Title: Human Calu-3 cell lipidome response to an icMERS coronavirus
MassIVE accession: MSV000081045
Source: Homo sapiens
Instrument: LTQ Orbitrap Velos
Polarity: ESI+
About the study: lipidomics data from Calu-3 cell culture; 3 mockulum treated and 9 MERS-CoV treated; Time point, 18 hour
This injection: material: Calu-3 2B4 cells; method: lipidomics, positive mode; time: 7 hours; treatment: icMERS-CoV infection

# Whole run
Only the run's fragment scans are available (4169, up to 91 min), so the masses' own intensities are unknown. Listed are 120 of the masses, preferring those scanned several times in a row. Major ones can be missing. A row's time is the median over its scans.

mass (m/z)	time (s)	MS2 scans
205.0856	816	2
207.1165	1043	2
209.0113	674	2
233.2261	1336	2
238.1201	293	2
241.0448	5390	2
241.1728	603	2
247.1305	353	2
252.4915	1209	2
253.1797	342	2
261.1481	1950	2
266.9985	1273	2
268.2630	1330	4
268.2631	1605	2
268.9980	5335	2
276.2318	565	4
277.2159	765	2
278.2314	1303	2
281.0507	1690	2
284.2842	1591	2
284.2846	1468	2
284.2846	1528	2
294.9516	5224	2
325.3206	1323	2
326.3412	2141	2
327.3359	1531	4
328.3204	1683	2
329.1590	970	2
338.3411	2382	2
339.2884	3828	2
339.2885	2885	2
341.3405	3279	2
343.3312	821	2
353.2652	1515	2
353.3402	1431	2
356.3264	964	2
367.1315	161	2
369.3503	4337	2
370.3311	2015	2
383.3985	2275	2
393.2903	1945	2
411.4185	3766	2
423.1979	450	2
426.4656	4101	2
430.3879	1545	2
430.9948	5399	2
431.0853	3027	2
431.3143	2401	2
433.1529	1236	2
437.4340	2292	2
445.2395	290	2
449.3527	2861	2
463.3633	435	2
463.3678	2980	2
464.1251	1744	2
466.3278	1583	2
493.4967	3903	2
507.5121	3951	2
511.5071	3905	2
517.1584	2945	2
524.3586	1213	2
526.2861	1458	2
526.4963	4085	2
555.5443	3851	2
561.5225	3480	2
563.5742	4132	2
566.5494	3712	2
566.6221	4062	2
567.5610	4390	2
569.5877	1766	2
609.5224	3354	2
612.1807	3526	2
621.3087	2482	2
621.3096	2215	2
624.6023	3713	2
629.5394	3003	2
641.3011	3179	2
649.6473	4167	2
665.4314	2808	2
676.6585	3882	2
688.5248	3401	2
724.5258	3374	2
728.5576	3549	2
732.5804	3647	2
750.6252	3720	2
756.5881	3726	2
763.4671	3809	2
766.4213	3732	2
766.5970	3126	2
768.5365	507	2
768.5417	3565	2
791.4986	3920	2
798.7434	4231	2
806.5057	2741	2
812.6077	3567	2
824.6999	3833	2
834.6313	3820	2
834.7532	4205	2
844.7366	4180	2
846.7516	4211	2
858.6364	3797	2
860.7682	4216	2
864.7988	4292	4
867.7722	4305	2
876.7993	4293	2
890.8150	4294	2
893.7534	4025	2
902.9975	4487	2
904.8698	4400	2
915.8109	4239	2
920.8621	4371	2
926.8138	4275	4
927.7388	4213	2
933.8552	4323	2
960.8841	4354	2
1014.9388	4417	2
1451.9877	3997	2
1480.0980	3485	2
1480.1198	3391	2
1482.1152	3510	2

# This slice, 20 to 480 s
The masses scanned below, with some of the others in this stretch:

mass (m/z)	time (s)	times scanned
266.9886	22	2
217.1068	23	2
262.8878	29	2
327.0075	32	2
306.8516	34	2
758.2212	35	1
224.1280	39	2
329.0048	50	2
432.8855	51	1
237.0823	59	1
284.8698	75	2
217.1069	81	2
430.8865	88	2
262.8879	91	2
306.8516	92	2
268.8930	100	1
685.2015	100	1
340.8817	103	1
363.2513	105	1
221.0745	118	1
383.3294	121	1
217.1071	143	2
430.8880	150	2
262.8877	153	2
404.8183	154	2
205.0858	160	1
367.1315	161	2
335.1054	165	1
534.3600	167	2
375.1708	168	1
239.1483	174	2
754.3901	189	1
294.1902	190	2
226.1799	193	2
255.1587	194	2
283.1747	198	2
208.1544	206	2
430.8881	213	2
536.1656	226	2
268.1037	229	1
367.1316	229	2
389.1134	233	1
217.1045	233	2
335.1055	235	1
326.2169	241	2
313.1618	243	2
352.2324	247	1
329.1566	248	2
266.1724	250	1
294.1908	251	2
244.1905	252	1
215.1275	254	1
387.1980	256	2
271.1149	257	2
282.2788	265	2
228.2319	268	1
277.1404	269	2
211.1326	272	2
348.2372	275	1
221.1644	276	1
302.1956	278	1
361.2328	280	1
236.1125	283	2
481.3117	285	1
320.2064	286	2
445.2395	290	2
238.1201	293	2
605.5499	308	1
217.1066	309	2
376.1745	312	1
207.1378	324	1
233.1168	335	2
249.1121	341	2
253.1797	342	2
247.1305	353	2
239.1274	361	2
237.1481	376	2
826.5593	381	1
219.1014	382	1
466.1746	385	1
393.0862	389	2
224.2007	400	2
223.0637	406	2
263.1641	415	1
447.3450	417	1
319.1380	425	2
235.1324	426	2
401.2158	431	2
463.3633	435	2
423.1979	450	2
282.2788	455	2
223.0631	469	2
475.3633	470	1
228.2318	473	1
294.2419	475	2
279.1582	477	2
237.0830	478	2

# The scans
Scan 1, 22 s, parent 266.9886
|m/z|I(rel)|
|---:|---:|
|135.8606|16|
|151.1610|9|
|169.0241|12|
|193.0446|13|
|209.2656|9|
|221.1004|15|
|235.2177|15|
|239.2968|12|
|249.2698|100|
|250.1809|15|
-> Likely inorganic or metal-containing ion. A better scan would help confirm this.

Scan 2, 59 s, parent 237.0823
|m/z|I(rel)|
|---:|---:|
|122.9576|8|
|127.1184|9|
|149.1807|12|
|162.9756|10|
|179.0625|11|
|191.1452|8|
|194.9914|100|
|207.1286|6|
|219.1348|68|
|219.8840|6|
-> Likely inorganic or metal-containing ion. A better scan would help confirm this.

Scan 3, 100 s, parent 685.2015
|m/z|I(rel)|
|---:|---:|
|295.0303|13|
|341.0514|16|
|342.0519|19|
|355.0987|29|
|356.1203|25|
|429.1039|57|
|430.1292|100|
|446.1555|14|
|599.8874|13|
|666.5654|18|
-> Candidate ion formulas, none certain: C36H33N2O12+ 0.68; C33H39ClNaO12+ 0.13. If right, neutral C36H32N2O12, [M+H]+. If C36H33N2O12+: fragment formulas: 430.1292 C25H20NO6+, 429.1039 C18H21O12+, 355.0987 C11H19N2O11+, 341.0514 C14H13O10+, 295.0303 C9H11O11+.

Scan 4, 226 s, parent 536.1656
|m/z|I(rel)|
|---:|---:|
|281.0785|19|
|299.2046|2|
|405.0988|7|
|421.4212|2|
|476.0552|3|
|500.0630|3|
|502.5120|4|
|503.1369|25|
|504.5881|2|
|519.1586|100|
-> Likely siloxane background ion. A better scan would help confirm this.

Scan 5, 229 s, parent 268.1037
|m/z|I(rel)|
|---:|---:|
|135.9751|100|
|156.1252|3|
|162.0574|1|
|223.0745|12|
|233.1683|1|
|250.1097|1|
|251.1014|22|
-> Tentative composition C10H14N5O4+. A better scan would help confirm this. Some main peaks are unassigned, so the spectrum may be mixed.

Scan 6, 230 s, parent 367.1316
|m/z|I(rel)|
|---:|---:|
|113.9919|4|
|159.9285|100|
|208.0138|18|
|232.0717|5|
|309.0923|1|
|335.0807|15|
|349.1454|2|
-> Ion formula C17H23N2O5S+; adduct and structure open. A better scan would help confirm this. Some main peaks are unassigned, so the spectrum may be mixed.

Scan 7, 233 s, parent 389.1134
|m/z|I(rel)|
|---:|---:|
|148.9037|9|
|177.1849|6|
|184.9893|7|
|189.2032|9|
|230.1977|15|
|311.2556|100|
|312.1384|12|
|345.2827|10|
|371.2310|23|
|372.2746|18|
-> Ion formula C17H22N2NaO5S+; adduct and structure open. This ion alone may not settle the call. Some main peaks are unassigned, so the spectrum may be mixed.

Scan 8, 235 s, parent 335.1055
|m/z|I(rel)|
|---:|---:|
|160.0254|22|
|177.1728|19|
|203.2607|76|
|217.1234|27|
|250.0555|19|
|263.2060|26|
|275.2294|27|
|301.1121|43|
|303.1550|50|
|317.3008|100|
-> Ion formula C16H19N2O4S+; adduct and structure open. A better scan would help confirm this. Some main peaks are unassigned, so the spectrum may be mixed.

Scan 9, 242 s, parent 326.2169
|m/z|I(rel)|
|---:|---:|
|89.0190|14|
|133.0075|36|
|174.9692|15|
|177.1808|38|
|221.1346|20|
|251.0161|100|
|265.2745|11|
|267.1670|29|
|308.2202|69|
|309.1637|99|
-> Ion formula C14H32NO7+; adduct and structure open. A better scan would help confirm this. Some main peaks are unassigned, so the spectrum may be mixed.

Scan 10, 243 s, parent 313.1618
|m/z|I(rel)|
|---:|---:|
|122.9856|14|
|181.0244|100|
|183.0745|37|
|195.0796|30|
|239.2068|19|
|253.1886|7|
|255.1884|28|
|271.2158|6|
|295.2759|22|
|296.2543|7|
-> Tentative composition C14H26NaO6+. A better scan would help confirm this. Some main peaks are unassigned, so the spectrum may be mixed.

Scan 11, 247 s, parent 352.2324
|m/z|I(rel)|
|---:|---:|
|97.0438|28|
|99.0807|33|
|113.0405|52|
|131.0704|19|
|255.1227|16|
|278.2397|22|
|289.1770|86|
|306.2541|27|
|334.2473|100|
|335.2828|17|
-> Low-mass fragments fit 131.0704 C6H11O3+, 99.0807 C6H11O+.

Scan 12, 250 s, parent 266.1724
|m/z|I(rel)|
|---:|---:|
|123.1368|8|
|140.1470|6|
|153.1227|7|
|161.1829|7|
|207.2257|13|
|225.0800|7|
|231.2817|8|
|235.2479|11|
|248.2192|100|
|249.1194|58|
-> Tentative composition C13H25NNaO3+. This ion alone may not settle the call.

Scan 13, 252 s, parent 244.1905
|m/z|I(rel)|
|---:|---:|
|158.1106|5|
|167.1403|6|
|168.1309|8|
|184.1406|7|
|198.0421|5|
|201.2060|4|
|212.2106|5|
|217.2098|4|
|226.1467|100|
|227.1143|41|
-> Tentative composition C13H26NO3+. A better scan would help confirm this. Some main peaks are unassigned, so the spectrum may be mixed.

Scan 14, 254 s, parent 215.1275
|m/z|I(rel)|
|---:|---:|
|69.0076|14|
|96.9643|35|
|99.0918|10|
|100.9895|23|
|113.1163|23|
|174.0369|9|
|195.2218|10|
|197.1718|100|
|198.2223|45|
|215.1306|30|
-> Low-mass fragments fit 99.0918 C5H11N2+.

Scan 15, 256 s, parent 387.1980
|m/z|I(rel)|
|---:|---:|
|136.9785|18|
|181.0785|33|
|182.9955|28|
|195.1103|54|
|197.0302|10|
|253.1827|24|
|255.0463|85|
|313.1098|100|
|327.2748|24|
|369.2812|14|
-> Tentative composition C17H32NaO8+. A better scan would help confirm this. Some main peaks are unassigned, so the spectrum may be mixed.

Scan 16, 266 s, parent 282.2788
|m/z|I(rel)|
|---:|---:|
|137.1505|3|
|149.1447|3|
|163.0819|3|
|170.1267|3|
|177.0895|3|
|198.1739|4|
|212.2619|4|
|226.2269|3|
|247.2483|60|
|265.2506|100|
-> Tentative composition C18H36NO+.

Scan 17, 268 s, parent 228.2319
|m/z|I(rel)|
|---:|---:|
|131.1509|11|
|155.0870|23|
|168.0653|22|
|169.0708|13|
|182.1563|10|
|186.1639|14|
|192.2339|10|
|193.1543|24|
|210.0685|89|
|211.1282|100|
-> Unknown.

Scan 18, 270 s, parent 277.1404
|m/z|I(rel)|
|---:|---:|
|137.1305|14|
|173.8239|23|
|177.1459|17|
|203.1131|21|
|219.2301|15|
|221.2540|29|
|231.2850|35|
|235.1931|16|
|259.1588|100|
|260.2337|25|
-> Tentative composition C14H22NaO4+. A better scan would help confirm this. Some main peaks are unassigned, so the spectrum may be mixed.

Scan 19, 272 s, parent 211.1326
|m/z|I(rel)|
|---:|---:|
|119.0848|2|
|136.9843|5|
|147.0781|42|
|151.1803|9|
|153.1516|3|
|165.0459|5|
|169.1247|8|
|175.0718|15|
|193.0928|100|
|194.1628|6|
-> Ion formula C12H19O3+; adduct and structure open. A better scan would help confirm this. Some main peaks are unassigned, so the spectrum may be mixed.

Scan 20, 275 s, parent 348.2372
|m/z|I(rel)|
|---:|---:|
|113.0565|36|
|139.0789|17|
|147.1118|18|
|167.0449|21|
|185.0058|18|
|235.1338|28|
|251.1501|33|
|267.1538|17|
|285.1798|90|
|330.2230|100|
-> Tentative composition C17H34NO6+. A better scan would help confirm this. Some main peaks are unassigned, so the spectrum may be mixed.

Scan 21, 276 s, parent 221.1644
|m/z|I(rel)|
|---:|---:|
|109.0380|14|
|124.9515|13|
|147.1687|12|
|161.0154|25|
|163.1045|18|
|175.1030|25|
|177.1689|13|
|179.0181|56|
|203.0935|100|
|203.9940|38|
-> Tentative composition C13H21N2O+. A better scan would help confirm this. Some main peaks are unassigned, so the spectrum may be mixed.

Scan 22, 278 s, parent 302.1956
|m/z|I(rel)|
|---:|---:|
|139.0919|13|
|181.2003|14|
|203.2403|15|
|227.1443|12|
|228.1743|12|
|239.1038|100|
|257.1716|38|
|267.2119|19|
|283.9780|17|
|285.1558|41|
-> Tentative composition C15H28NO5+. A better scan would help confirm this. Some main peaks are unassigned, so the spectrum may be mixed.

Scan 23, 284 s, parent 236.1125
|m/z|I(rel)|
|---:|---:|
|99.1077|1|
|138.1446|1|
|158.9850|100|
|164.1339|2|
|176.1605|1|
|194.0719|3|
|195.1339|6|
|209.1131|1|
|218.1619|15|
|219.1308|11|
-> Tentative composition C9H18NO6+. A better scan would help confirm this. Some main peaks are unassigned, so the spectrum may be mixed.

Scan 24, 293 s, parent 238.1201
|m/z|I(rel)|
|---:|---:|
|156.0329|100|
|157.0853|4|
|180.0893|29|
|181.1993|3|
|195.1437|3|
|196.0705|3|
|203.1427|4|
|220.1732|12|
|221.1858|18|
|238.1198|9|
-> Tentative composition C11H21KNO2+. This ion alone may not settle the call.
Peak assignments: 156.0329 C9H9K+•; 238.1198 C11H21KNO2+ (precursor)

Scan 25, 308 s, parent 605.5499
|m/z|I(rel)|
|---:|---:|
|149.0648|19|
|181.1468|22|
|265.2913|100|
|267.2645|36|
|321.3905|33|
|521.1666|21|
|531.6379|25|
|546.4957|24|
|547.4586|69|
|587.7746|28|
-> Tentative composition C39H73O4+.

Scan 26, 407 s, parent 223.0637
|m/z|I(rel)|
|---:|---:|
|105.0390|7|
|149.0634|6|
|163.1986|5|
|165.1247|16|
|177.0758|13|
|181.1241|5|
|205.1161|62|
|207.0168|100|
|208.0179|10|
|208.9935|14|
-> Likely siloxane background ion. A better scan would help confirm this.

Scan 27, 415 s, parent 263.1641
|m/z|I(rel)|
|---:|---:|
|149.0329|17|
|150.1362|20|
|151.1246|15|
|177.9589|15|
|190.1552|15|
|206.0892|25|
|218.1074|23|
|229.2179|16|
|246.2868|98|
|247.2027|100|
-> Tentative composition C16H23O3+. A better scan would help confirm this. Some main peaks are unassigned, so the spectrum may be mixed.

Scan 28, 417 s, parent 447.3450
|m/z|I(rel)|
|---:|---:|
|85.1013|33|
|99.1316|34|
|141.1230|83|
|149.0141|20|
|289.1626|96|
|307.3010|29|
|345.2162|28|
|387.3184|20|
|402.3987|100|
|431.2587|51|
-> Tentative composition C28H47O4+. Some main peaks are unassigned, so the spectrum may be mixed.

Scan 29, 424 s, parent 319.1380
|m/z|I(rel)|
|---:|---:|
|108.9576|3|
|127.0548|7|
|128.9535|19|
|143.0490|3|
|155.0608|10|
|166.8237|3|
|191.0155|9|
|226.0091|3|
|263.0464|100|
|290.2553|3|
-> Tentative composition C14H23O8+. This ion alone may not settle the call. Some main peaks are unassigned, so the spectrum may be mixed.

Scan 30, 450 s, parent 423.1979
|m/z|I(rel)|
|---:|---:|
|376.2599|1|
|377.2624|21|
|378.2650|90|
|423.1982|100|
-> Tentative composition C20H32NaO8+. This ion alone may not settle the call. Some main peaks are unassigned, so the spectrum may be mixed.

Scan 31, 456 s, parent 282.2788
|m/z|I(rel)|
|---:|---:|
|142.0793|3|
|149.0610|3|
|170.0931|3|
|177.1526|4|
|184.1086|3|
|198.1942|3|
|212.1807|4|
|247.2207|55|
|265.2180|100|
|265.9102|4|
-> Tentative composition C18H36NO+. Some main peaks are unassigned, so the spectrum may be mixed.

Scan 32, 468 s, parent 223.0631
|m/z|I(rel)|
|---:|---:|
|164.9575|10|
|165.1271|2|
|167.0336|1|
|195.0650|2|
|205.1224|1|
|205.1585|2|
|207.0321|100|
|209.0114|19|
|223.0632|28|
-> Likely siloxane background ion.

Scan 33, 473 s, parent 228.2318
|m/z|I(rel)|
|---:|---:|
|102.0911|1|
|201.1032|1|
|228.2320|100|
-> Likely formula C14H29NO ([M+H]+, ion C14H30NO+). A better scan would help confirm this.
Structure candidates for C14H29NO [M+H]+, most likely first: Tetradecanamide, CCCCCCCCCCCCCC(N)=O 28%; N-dodecylacetamide, CCCCCCCCCCCCNC(C)=O 4%; other 68%
Peak assignments: 102.0911 C5H12NO+ (C9H18 lost); 228.2320 C14H30NO+ (precursor)

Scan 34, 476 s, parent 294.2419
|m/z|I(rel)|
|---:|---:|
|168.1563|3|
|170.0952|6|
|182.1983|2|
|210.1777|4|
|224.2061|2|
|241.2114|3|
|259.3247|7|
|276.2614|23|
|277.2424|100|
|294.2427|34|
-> Tentative composition C18H32NO2+. A better scan would help confirm this.

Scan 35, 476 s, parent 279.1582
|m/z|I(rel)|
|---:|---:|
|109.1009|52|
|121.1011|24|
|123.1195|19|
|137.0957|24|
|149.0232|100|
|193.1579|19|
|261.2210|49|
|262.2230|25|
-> Likely formula C16H22O4 ([M+H]+, ion C16H23O4+). Likely class: Benzene and substituted derivatives. A better scan would help confirm this.
Peak assignments: 109.1009 C8H13+ (C8H10O4 lost); 121.1011 C9H13+ (C7H10O4 lost); 137.0957 C9H13O+ (C7H10O3 lost); 149.0232 C8H5O3+ (C8H18O lost); 193.1579 C13H21O+ (C3H2O3 lost)

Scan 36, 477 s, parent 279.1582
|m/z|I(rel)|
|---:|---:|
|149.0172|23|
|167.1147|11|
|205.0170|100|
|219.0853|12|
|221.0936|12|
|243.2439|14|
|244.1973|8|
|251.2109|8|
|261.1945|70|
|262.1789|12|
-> Ion formula C16H23O4+; adduct and structure open. A better scan would help confirm this. Some main peaks are unassigned, so the spectrum may be mixed.

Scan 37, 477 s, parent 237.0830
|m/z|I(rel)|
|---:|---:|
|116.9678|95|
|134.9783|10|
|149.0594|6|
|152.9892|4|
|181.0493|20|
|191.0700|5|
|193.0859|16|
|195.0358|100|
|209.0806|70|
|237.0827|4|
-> Likely inorganic or metal-containing ion.

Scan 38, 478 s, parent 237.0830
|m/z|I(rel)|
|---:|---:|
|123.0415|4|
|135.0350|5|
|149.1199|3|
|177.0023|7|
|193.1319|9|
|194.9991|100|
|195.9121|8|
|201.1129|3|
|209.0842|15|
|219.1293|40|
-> Likely inorganic or metal-containing ion. A better scan would help confirm this.

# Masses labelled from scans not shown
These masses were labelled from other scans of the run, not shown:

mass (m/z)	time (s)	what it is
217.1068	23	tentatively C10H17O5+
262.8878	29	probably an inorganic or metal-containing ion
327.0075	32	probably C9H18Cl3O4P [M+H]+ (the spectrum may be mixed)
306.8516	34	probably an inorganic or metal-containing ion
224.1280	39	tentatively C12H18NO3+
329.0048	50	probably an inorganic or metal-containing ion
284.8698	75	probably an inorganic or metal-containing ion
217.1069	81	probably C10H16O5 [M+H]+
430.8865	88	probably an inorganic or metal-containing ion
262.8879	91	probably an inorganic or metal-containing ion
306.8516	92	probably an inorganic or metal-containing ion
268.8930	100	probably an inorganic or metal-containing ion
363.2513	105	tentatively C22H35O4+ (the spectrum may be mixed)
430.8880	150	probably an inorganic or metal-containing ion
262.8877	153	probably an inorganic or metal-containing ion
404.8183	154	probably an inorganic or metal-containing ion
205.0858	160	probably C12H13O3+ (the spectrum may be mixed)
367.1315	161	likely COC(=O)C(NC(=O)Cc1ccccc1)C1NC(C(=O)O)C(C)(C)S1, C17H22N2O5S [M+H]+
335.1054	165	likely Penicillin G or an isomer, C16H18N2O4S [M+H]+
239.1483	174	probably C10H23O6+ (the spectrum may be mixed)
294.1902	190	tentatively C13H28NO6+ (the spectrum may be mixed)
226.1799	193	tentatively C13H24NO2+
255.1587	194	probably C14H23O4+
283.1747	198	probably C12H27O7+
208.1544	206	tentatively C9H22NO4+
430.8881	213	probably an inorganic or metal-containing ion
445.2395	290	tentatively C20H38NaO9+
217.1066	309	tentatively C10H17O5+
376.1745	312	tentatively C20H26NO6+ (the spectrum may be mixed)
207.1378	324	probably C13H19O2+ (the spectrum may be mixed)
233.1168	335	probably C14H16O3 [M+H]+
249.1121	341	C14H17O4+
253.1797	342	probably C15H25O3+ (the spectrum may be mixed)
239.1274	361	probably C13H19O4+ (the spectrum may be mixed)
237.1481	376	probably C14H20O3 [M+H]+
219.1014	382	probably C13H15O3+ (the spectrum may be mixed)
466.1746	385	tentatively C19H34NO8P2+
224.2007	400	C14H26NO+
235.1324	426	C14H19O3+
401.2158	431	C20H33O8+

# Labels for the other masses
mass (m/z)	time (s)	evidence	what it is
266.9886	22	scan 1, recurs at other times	probably an inorganic or metal-containing ion (perhaps background, or a peak's tail)
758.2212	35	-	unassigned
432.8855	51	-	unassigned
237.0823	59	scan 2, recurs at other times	probably an inorganic or metal-containing ion (perhaps background, or a peak's tail)
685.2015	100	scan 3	unassigned
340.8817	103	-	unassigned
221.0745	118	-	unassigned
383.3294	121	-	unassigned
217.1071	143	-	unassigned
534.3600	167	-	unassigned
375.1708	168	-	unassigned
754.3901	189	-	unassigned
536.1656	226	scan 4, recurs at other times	probably a siloxane background ion (perhaps background, or a peak's tail)
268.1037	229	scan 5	tentatively C10H14N5O4+ (the spectrum may be mixed)
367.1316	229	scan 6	probably C17H23N2O5S+ (the spectrum may be mixed)
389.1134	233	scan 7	probably C17H22N2NaO5S+ (the spectrum may be mixed)
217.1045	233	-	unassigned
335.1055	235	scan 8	probably C16H19N2O4S+ (the spectrum may be mixed)
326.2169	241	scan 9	probably C14H32NO7+ (the spectrum may be mixed)
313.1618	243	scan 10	tentatively C14H26NaO6+ (the spectrum may be mixed)
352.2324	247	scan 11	unassigned
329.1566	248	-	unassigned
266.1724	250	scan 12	tentatively C13H25NNaO3+
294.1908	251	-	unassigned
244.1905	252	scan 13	tentatively C13H26NO3+ (the spectrum may be mixed)
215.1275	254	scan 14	unassigned
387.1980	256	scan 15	tentatively C17H32NaO8+ (the spectrum may be mixed)
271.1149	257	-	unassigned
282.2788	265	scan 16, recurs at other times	tentatively C18H36NO+ (perhaps background, or a peak's tail)
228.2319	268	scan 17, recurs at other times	unassigned (perhaps background, or a peak's tail)
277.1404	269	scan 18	tentatively C14H22NaO4+ (the spectrum may be mixed)
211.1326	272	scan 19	probably C12H19O3+ (the spectrum may be mixed)
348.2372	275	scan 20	tentatively C17H34NO6+ (the spectrum may be mixed)
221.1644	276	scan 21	tentatively C13H21N2O+ (the spectrum may be mixed)
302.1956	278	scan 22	tentatively C15H28NO5+ (the spectrum may be mixed)
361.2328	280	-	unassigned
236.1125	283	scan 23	tentatively C9H18NO6+ (the spectrum may be mixed)
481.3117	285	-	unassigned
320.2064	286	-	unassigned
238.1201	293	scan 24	tentatively C11H21KNO2+
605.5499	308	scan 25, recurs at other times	tentatively C39H73O4+ (perhaps background, or a peak's tail)
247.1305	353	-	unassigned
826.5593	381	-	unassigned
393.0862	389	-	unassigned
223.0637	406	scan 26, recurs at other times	probably a siloxane background ion (perhaps background, or a peak's tail)
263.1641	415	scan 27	tentatively C16H23O3+ (the spectrum may be mixed)
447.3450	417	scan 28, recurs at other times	tentatively C28H47O4+ (the spectrum may be mixed) (perhaps background, or a peak's tail)
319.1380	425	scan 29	tentatively C14H23O8+ (the spectrum may be mixed)
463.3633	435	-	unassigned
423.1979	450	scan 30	tentatively C20H32NaO8+ (the spectrum may be mixed)
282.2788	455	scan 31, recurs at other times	tentatively C18H36NO+ (the spectrum may be mixed) (perhaps background, or a peak's tail)
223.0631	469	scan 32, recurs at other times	probably a siloxane background ion (perhaps background, or a peak's tail)
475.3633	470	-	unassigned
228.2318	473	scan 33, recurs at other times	probably C14H29NO [M+H]+ (perhaps background, or a peak's tail)
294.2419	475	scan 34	tentatively C18H32NO2+
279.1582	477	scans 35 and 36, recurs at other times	probably C16H22O4 [M+H]+ (perhaps background, or a peak's tail)
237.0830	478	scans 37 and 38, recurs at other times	probably an inorganic or metal-containing ion (perhaps background, or a peak's tail)